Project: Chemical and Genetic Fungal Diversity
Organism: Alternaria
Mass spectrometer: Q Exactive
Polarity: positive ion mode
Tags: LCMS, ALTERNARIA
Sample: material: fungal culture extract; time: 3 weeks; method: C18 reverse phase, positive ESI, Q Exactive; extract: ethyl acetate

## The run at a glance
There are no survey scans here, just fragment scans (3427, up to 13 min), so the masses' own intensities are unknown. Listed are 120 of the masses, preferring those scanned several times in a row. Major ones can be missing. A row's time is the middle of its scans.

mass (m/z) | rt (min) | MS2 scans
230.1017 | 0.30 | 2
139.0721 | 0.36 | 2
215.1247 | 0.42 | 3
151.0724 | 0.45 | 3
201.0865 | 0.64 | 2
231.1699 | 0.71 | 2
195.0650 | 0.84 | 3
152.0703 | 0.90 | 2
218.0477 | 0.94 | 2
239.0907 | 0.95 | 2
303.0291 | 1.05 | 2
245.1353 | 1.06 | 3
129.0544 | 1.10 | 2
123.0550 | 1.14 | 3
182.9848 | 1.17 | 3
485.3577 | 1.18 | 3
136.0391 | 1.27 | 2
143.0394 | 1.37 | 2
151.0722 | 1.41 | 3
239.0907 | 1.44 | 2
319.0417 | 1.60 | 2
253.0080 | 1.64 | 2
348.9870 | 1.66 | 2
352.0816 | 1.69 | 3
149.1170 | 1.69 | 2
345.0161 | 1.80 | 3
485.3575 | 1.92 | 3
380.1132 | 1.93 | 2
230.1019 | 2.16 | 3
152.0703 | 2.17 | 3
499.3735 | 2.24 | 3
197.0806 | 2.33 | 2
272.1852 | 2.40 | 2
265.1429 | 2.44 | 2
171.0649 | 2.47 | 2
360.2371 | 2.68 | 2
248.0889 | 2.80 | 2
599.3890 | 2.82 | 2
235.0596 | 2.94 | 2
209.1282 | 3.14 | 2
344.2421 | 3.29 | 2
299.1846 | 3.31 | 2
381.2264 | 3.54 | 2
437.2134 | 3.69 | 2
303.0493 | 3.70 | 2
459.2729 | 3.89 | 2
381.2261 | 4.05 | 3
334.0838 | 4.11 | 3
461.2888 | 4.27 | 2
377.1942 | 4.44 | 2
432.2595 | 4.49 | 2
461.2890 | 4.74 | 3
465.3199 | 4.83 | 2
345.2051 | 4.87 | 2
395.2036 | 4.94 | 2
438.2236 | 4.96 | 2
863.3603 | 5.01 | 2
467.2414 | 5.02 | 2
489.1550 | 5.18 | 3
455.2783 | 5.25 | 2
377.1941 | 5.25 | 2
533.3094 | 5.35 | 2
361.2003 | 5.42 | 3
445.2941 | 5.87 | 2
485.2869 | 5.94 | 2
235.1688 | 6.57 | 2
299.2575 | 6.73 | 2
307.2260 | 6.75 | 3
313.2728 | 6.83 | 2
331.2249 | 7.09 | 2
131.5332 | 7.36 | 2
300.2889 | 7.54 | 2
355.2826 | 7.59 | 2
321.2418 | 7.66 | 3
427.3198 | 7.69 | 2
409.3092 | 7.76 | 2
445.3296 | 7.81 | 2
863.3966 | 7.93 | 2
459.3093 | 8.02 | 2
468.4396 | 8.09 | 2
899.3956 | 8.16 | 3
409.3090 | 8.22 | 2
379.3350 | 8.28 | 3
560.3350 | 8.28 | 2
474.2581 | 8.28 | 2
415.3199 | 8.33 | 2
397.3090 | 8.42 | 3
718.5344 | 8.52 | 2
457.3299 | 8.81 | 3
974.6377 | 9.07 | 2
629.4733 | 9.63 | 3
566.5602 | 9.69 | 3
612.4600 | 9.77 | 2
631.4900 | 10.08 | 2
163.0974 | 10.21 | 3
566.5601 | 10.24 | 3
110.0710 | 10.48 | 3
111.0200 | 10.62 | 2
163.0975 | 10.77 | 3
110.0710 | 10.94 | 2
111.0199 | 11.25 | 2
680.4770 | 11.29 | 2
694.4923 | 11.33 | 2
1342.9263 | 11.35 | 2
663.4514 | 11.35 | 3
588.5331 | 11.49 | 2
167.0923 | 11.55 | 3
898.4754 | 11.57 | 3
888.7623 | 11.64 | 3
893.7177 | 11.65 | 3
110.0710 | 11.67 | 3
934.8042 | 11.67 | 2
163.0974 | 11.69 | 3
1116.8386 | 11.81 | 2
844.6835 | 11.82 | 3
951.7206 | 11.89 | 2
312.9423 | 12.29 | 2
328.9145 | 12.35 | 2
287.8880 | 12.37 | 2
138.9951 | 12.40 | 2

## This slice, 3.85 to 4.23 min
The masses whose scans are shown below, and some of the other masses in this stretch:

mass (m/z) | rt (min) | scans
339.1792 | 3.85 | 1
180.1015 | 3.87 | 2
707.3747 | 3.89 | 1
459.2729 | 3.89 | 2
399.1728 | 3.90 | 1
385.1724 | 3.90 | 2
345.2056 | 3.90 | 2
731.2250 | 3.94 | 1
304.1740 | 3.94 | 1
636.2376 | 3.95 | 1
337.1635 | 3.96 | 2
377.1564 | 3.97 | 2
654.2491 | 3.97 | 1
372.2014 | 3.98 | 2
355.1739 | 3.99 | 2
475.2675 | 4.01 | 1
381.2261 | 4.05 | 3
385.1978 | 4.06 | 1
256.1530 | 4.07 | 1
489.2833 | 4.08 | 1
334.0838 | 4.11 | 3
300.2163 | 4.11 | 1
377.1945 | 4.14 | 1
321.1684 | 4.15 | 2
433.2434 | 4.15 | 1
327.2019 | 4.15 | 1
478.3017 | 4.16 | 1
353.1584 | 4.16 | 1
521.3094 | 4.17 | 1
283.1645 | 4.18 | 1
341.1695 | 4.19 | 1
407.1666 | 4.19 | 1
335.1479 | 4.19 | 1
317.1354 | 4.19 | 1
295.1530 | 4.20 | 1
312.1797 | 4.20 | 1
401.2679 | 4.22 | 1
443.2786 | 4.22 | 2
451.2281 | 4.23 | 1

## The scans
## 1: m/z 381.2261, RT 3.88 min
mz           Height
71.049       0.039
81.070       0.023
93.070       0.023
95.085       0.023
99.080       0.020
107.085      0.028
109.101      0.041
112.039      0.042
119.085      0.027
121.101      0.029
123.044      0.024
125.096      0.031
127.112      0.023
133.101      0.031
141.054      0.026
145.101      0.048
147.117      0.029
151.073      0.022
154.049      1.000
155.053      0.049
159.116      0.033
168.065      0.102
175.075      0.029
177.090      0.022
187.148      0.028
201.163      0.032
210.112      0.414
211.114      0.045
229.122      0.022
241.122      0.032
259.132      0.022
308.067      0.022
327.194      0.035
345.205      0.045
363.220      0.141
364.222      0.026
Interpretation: Composition C21H33O6+; not identified further. A better scan would help confirm this. Much of the strong signal is not assigned to this ion.

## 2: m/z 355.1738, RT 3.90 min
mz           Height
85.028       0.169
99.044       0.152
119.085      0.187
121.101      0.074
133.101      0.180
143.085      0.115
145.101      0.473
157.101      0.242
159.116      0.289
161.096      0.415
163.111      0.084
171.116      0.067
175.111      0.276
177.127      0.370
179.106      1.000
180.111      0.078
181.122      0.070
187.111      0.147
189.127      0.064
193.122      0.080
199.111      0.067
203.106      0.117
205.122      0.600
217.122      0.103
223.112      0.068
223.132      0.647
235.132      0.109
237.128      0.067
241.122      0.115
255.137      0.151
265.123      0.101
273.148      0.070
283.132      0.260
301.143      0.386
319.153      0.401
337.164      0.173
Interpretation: C18H27O7+; most likely C18H26O7 as [M+H]+. No structure assigned. Confidence 0.85.
Annotated peaks: 85.028 C4H5O2+; 99.044 C5H7O2+; 119.085 C9H11+; 133.101 C10H13+; 143.085 C11H11+; 145.101 C11H13+; 157.101 C12H13+; 159.116 C12H15+; 161.096 C11H13O+; 163.111 C11H15O+; 171.116 C13H15+; 175.111 C12H15O+; 177.127 C12H17O+; 179.106 C11H15O2+; 181.122 C11H17O2+; 187.111 C13H15O+; 189.127 C13H17O+; 193.122 C12H17O2+; 203.106 C13H15O2+; 205.122 C13H17O2+; 217.122 C14H17O2+; 223.112 C16H15O+; 223.132 C13H19O3+; 235.132 C14H19O3+; 241.122 C16H17O2+; 255.137 C17H19O2+; 273.148 C17H21O3+; 283.132 C18H19O3+; 301.143 C18H21O4+ (3 H2O lost); 319.153 C18H23O5+ (2 H2O lost); 337.164 C18H25O6+ (H2O lost)

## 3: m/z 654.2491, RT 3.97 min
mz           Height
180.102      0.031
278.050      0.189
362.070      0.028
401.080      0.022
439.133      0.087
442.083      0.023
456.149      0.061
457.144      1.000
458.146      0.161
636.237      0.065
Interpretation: Formula only (level 4): C28H34F3N7O8, [M+H]+.
Annotated peaks: 636.237 C28H33F3N7O7+ (H2O lost)

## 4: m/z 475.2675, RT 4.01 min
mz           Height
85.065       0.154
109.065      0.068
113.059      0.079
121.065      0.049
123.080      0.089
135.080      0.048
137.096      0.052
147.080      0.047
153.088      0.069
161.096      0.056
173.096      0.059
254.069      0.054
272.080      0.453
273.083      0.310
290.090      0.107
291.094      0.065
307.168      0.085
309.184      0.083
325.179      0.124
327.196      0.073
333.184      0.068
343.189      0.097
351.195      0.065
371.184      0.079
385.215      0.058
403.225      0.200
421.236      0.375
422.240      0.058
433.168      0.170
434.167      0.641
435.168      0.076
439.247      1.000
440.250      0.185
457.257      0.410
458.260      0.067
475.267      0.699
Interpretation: Composition C27H39O7+; not identified further. Confidence 0.99.
Annotated peaks: 85.065 C5H9O+; 109.065 C7H9O+; 113.059 C6H9O2+; 121.065 C8H9O+; 123.080 C8H11O+; 135.080 C9H11O+; 137.096 C9H13O+; 147.080 C10H11O+; 161.096 C11H13O+; 173.096 C12H13O+; 309.184 C21H25O2+; 325.179 C21H25O3+; 327.196 C21H27O3+; 343.189 C21H27O4+; 371.184 C22H27O5+; 385.215 C27H29O2+; 403.225 C27H31O3+; 421.236 C27H33O4+ (3 H2O lost); 439.247 C27H35O5+ (2 H2O lost); 457.257 C27H37O6+ (H2O lost); 475.267 precursor

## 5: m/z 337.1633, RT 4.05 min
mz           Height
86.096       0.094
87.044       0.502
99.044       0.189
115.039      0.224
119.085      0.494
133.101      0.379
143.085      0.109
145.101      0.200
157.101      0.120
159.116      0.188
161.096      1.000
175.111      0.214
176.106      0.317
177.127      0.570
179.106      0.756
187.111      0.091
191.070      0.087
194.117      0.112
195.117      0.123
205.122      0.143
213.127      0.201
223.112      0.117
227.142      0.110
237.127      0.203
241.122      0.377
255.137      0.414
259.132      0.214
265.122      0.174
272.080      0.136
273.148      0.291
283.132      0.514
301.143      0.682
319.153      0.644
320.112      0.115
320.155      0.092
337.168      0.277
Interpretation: Composition C18H25O6+; not identified further. Confidence 0.99.
Annotated peaks: 87.044 C4H7O2+; 99.044 C5H7O2+; 115.039 C5H7O3+; 119.085 C9H11+; 133.101 C10H13+; 143.085 C11H11+; 145.101 C11H13+; 157.101 C12H13+; 159.116 C12H15+; 161.096 C11H13O+; 175.111 C12H15O+; 177.127 C12H17O+; 179.106 C11H15O2+; 187.111 C13H15O+; 191.070 C11H11O3+; 195.117 C15H15+; 205.122 C13H17O2+; 213.127 C15H17O+; 223.112 C16H15O+; 227.142 C16H19O+; 237.127 C17H17O+; 241.122 C16H17O2+; 255.137 C17H19O2+; 259.132 C16H19O3+ (C2H6O3 lost); 265.122 C18H17O2+; 273.148 C17H21O3+ (CH2O2 + H2O lost); 283.132 C18H19O3+ (3 H2O lost); 301.143 C18H21O4+ (2 H2O lost); 319.153 C18H23O5+ (H2O lost)

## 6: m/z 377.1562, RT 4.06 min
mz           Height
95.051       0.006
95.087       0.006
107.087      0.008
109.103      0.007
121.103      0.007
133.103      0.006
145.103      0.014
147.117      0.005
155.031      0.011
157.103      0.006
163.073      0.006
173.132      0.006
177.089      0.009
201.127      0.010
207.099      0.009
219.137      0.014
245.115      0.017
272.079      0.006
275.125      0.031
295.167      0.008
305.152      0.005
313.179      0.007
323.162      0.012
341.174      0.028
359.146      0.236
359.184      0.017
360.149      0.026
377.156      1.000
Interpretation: Elutes with scan 2, and the two masses fit one molecule, C18H26O7, as [M+H]+ there and [M+Na]+ here. The ion is then C18H26NaO7+.
Annotated peaks: 155.031 C5H8NaO4+; 201.127 C14H17O+; 219.137 C14H19O2+; 245.115 C13H18NaO3+; 275.125 C14H20NaO4+; 359.146 C18H24NaO6+ (H2O lost); 377.156 precursor

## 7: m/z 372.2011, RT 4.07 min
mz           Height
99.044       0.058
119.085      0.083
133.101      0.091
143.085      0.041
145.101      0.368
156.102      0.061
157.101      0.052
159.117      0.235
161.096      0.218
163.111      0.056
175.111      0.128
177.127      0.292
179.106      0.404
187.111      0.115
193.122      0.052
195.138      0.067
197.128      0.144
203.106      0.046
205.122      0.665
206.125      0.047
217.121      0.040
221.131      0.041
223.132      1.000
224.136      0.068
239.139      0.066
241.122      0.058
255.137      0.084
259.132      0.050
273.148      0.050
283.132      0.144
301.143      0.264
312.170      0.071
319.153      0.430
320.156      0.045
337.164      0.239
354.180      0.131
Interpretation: Comes out with scan 2, and together they fit one molecule, C18H26O7, as [M+H]+ there and [M+NH4]+ here. The ion is then C18H30NO7+.
Annotated peaks: 99.044 C5H7O2+; 119.085 C9H11+; 133.101 C10H13+; 143.085 C11H11+; 145.101 C11H13+; 156.102 C8H14NO2+; 157.101 C12H13+; 159.117 C12H15+; 161.096 C11H13O+; 163.111 C11H15O+; 175.111 C12H15O+; 177.127 C12H17O+; 179.106 C11H15O2+; 187.111 C13H15O+; 193.122 C12H17O2+; 195.138 C12H19O2+; 203.106 C13H15O2+; 205.122 C13H17O2+; 223.132 C13H19O3+; 241.122 C16H17O2+; 255.137 C17H19O2+; 259.132 C16H19O3+; 273.148 C17H21O3+; 283.132 C18H19O3+; 301.143 C18H21O4+; 319.153 C18H23O5+ (2 H2O + NH3 lost); 337.164 C18H25O6+ (H2O + NH3 lost)

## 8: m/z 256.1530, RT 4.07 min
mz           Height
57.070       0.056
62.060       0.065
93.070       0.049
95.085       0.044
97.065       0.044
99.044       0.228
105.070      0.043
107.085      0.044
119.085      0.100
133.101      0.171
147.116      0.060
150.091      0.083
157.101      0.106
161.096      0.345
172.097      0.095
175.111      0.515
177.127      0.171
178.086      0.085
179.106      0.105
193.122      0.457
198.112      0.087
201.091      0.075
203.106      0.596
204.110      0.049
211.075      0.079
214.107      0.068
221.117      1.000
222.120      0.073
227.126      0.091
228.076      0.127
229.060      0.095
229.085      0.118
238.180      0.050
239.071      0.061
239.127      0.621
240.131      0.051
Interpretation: Composition C13H22NO4+; not identified further. Confidence 1.00.
Annotated peaks: 57.070 C4H9+; 93.070 C7H9+; 95.085 C7H11+; 97.065 C6H9O+; 99.044 C5H7O2+; 105.070 C8H9+; 107.085 C8H11+; 119.085 C9H11+; 133.101 C10H13+; 147.116 C11H15+; 150.091 C9H12NO+; 157.101 C12H13+; 161.096 C11H13O+; 172.097 C8H14NO3+ (C5H8O lost); 175.111 C12H15O+; 177.127 C12H17O+ (CH5NO3 lost); 178.086 C10H12NO2+; 179.106 C11H15O2+ (C2H7NO2 lost); 193.122 C12H17O2+ (CH5NO2 lost); 198.112 C10H16NO3+ (C3H6O lost); 203.106 C13H15O2+ (2 H2O + NH3 lost); 214.107 C10H16NO4+ (C3H6 lost); 221.117 C13H17O3+ (H2O + NH3 lost); 239.127 C13H19O4+ (NH3 lost)

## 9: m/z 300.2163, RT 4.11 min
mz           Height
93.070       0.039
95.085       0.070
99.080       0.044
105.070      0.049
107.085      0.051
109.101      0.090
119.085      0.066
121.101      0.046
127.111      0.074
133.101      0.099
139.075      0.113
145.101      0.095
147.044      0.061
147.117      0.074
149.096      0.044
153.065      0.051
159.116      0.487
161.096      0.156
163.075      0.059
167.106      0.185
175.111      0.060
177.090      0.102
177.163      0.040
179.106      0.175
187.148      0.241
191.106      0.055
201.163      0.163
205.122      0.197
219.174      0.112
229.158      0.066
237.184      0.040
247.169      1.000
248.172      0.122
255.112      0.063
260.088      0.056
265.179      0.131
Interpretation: C16H30NO4+; most likely C16H26O4 as [M+NH4]+. No structure assigned. Confidence 0.99.
Annotated peaks: 95.085 C7H11+; 99.080 C6H11O+; 105.070 C8H9+; 107.085 C8H11+; 109.101 C8H13+; 119.085 C9H11+; 127.111 C8H15O+; 133.101 C10H13+; 139.075 C8H11O2+; 145.101 C11H13+; 147.044 C9H7O2+; 147.117 C11H15+; 149.096 C10H13O+; 159.116 C12H15+; 161.096 C11H13O+; 163.075 C10H11O2+; 167.106 C10H15O2+; 187.148 C14H19+; 201.163 C15H21+; 205.122 C13H17O2+; 219.174 C15H23O+; 229.158 C16H21O+; 237.184 C15H25O2+ (CH5NO2 lost); 247.169 C16H23O2+ (2 H2O + NH3 lost); 265.179 C16H25O3+ (H2O + NH3 lost)
Possible structures for C16H26O4 [M+NH4]+ (probability): CC12CCC3C(C)(C)C(O)CC(O)C3(C)C1CC(=O)O2 (0.11); CC12CC(O)C3C(C)(C)C(O)CCC3(C)C1CC(=O)O2 (0.06); something else (0.83)

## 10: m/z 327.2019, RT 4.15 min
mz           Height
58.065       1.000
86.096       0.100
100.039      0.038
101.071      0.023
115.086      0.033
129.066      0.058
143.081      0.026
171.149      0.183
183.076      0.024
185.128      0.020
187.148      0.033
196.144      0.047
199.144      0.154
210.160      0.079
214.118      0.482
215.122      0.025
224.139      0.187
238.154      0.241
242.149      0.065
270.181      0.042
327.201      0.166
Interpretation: C15H27N4O4+; most likely C15H26N4O4 as [M+H]+. No structure assigned. Confidence 0.99. Class: Carboxylic acids and derivatives.
Annotated peaks: 58.065 C3H8N+; 86.096 C5H12N+; 129.066 C5H9N2O2+; 171.149 C9H19N2O+; 196.144 C10H18N3O+; 199.144 C10H19N2O2+; 210.160 C11H20N3O+; 214.118 C9H16N3O3+; 224.139 C11H18N3O2+; 238.154 C12H20N3O2+ (C3H7NO2 lost); 242.149 C11H20N3O3+ (C4H7NO lost); 270.181 C13H24N3O3+ (C2H3NO lost); 327.201 precursor

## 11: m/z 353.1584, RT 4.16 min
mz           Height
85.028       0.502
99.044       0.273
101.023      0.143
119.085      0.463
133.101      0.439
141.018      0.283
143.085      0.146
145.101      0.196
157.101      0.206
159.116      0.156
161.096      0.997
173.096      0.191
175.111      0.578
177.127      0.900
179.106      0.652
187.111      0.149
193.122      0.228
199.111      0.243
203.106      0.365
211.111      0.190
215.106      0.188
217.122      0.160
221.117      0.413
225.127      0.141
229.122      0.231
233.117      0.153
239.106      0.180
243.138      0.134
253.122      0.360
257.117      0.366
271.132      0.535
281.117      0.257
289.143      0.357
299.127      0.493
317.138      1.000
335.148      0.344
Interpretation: C18H25O7+; most likely C18H24O7 as [M+H]+. No structure assigned. Confidence 0.82.
Annotated peaks: 85.028 C4H5O2+; 99.044 C5H7O2+; 101.023 C4H5O3+; 119.085 C9H11+; 133.101 C10H13+; 141.018 C6H5O4+; 143.085 C11H11+; 145.101 C11H13+; 157.101 C12H13+; 159.116 C12H15+; 161.096 C11H13O+; 173.096 C12H13O+; 175.111 C12H15O+; 177.127 C12H17O+; 179.106 C11H15O2+; 187.111 C13H15O+; 193.122 C12H17O2+; 199.111 C14H15O+; 203.106 C13H15O2+; 211.111 C15H15O+; 215.106 C14H15O2+; 217.122 C14H17O2+; 221.117 C13H17O3+; 225.127 C16H17O+; 229.122 C15H17O2+; 233.117 C14H17O3+; 239.106 C16H15O2+; 243.138 C16H19O2+; 253.122 C17H17O2+; 257.117 C16H17O3+; 271.132 C17H19O3+; 281.117 C18H17O3+; 289.143 C17H21O4+ (CH2O2 + H2O lost); 299.127 C18H19O4+ (3 H2O lost); 317.138 C18H21O5+ (2 H2O lost); 335.148 C18H23O6+ (H2O lost)

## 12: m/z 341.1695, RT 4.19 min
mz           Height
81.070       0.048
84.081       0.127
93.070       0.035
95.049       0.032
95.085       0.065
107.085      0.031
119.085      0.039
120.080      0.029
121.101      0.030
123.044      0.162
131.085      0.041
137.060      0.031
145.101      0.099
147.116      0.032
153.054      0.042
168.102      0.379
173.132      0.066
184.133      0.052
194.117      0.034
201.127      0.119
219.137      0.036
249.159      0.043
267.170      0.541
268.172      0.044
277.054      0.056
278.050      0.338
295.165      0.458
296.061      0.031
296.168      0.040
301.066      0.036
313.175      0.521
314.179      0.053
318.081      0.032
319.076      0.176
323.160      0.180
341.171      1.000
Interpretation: Composition C16H25N2O6+; not identified further. Confidence 0.99.
Annotated peaks: 81.070 C6H9+; 84.081 C5H10N+; 93.070 C7H9+; 95.049 C6H7O+; 95.085 C7H11+; 107.085 C8H11+; 119.085 C9H11+; 120.080 C8H10N+; 123.044 C7H7O2+; 131.085 C10H11+; 137.060 C8H9O2+; 145.101 C11H13+; 147.116 C11H15+; 153.054 C8H9O3+; 168.102 C9H14NO2+; 173.132 C13H17+; 184.133 C10H18NO2+; 194.117 C11H16NO2+; 201.127 C14H17O+; 219.137 C14H19O2+; 249.159 C14H21N2O2+ (C2H4O4 lost); 267.170 C14H23N2O3+ (C2H2O3 lost); 295.165 C15H23N2O4+ (CH2O2 lost); 313.175 C15H25N2O5+ (CO lost); 323.160 C16H23N2O5+ (H2O lost); 341.171 precursor

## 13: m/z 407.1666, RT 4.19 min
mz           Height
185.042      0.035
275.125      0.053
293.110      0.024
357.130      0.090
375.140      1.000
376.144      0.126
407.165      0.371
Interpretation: C19H28NaO8+; most likely C19H28O8 as [M+Na]+. No structure assigned. Confidence 0.98.
Annotated peaks: 275.125 C14H20NaO4+; 375.140 C18H24NaO7+ (CH4O lost); 407.165 precursor

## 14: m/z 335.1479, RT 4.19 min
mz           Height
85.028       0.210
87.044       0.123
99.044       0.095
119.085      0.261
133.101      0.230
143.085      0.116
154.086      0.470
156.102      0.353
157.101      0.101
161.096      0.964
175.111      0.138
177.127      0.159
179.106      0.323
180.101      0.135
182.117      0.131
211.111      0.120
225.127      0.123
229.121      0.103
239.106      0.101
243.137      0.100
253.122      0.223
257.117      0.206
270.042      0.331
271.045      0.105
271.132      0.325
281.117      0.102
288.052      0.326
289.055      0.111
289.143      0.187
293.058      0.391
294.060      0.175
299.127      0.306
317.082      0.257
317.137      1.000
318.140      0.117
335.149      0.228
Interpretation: Elutes with scan 11, and the two masses fit one molecule, C18H24O7, as [M+H]+ there and [M+H-H2O]+ here. The ion is then C18H23O6+.
Annotated peaks: 85.028 C4H5O2+; 87.044 C4H7O2+; 99.044 C5H7O2+; 119.085 C9H11+; 133.101 C10H13+; 143.085 C11H11+; 157.101 C12H13+; 161.096 C11H13O+; 175.111 C12H15O+; 177.127 C12H17O+; 179.106 C11H15O2+; 211.111 C15H15O+; 225.127 C16H17O+; 229.121 C15H17O2+; 239.106 C16H15O2+; 243.137 C16H19O2+ (C2H4O4 lost); 253.122 C17H17O2+; 257.117 C16H17O3+ (C2H6O3 lost); 271.132 C17H19O3+ (CH2O2 + H2O lost); 281.117 C18H17O3+ (3 H2O lost); 289.143 C17H21O4+ (CH2O2 lost); 299.127 C18H19O4+ (2 H2O lost); 317.137 C18H21O5+ (H2O lost); 335.149 precursor

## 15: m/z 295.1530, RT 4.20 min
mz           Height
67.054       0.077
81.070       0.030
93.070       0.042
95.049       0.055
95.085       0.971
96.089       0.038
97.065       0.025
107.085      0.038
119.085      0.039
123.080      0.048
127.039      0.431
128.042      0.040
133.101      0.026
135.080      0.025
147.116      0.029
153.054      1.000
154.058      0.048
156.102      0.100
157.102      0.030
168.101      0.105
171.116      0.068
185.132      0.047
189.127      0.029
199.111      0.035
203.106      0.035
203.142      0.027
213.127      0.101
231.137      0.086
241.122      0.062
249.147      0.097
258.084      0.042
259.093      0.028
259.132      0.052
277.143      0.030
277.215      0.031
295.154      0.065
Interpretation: Composition C16H23O5+; not identified further. Confidence 1.00.
Annotated peaks: 67.054 C5H7+; 93.070 C7H9+; 95.049 C6H7O+; 95.085 C7H11+; 123.080 C8H11O+; 127.039 C6H7O3+; 153.054 C8H9O3+; 171.116 C13H15+; 185.132 C14H17+; 213.127 C15H17O+; 231.137 C15H19O2+ (CH2O2 + H2O lost); 241.122 C16H17O2+ (3 H2O lost); 249.147 C15H21O3+ (CH2O2 lost); 259.132 C16H19O3+ (2 H2O lost); 295.154 precursor

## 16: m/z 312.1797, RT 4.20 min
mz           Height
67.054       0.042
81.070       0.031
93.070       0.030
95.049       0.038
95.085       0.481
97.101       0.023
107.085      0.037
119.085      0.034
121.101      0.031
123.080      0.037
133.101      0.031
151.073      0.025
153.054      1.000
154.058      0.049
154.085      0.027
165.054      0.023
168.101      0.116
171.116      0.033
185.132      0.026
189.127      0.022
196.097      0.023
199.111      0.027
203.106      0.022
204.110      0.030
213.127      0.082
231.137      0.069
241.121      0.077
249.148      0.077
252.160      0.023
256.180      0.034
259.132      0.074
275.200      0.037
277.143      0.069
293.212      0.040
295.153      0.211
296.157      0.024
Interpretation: C16H26NO5+; most likely C16H22O5 as [M+NH4]+. No structure assigned. Confidence 0.99.
Annotated peaks: 67.054 C5H7+; 95.085 C7H11+; 153.054 C8H9O3+; 168.101 C9H14NO2+; 213.127 C15H17O+; 231.137 C15H19O2+; 241.121 C16H17O2+; 249.148 C15H21O3+ (CH5NO2 lost); 259.132 C16H19O3+ (2 H2O + NH3 lost); 277.143 C16H21O4+ (H2O + NH3 lost); 295.153 C16H23O5+ (NH3 lost)

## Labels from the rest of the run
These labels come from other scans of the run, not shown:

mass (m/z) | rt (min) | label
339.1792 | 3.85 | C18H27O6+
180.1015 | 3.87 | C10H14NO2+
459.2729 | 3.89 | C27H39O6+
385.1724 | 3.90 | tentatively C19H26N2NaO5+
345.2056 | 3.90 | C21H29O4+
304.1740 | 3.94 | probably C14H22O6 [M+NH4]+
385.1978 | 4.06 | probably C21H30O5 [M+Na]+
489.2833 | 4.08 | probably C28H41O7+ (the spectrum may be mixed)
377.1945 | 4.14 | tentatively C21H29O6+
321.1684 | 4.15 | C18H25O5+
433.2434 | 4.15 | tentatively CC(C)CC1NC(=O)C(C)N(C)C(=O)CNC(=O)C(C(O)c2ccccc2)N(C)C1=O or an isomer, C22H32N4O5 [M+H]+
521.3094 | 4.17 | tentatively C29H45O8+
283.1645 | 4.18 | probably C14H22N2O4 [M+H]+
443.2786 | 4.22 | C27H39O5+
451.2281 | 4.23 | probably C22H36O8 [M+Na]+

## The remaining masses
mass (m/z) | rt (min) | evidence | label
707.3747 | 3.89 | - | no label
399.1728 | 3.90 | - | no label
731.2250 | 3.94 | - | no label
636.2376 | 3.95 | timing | probably [M+H-H2O]+ of the molecule that gives 654.2491 (C28H34F3N7O8)
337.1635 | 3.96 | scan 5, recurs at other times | C18H25O6+ (perhaps background, or a peak's tail)
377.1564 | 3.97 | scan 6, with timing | probably [M+Na]+ of the molecule that gives 355.1739 (C18H26O7)
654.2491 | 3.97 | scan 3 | probably C28H34F3N7O8 [M+H]+
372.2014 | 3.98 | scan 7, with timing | probably [M+NH4]+ of the molecule that gives 355.1739 (C18H26O7)
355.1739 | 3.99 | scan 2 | probably C18H26O7 [M+H]+
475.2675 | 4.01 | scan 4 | C27H39O7+
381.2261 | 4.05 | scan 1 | probably C21H33O6+ (the spectrum may be mixed)
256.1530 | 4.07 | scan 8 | C13H22NO4+
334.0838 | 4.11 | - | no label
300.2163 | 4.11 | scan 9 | probably C16H26O4 [M+NH4]+
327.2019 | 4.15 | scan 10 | probably C15H26N4O4 [M+H]+
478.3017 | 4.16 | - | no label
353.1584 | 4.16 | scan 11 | probably C18H24O7 [M+H]+
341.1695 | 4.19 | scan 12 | C16H25N2O6+
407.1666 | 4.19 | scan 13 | probably C19H28O8 [M+Na]+
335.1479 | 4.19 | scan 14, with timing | probably [M+H-H2O]+ of the molecule that gives 353.1584 (C18H24O7)
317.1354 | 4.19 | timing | probably [M+Na]+ of the molecule that gives 312.1797 (C16H22O5)
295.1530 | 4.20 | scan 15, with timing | probably [M+H]+ of the molecule that gives 312.1797 (C16H22O5)
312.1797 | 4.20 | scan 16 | probably C16H22O5 [M+NH4]+
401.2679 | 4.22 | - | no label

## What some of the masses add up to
- At 3.97 min, 2 masses probably come from one molecule, C28H34F3N7O8: 654.2491 [M+H]+ and 636.2376 [M+H-H2O]+.
- At 3.99 min, 3 masses probably come from one molecule, C18H26O7: 355.1739 [M+H]+, 377.1564 [M+Na]+ and 372.2014 [M+NH4]+.
- At 4.16 min, 2 masses probably come from one molecule, C18H24O7: 353.1584 [M+H]+ and 335.1479 [M+H-H2O]+.
- At 4.20 min, 3 masses probably come from one molecule, C16H22O5: 312.1797 [M+NH4]+, 295.1530 [M+H]+ and 317.1354 [M+Na]+.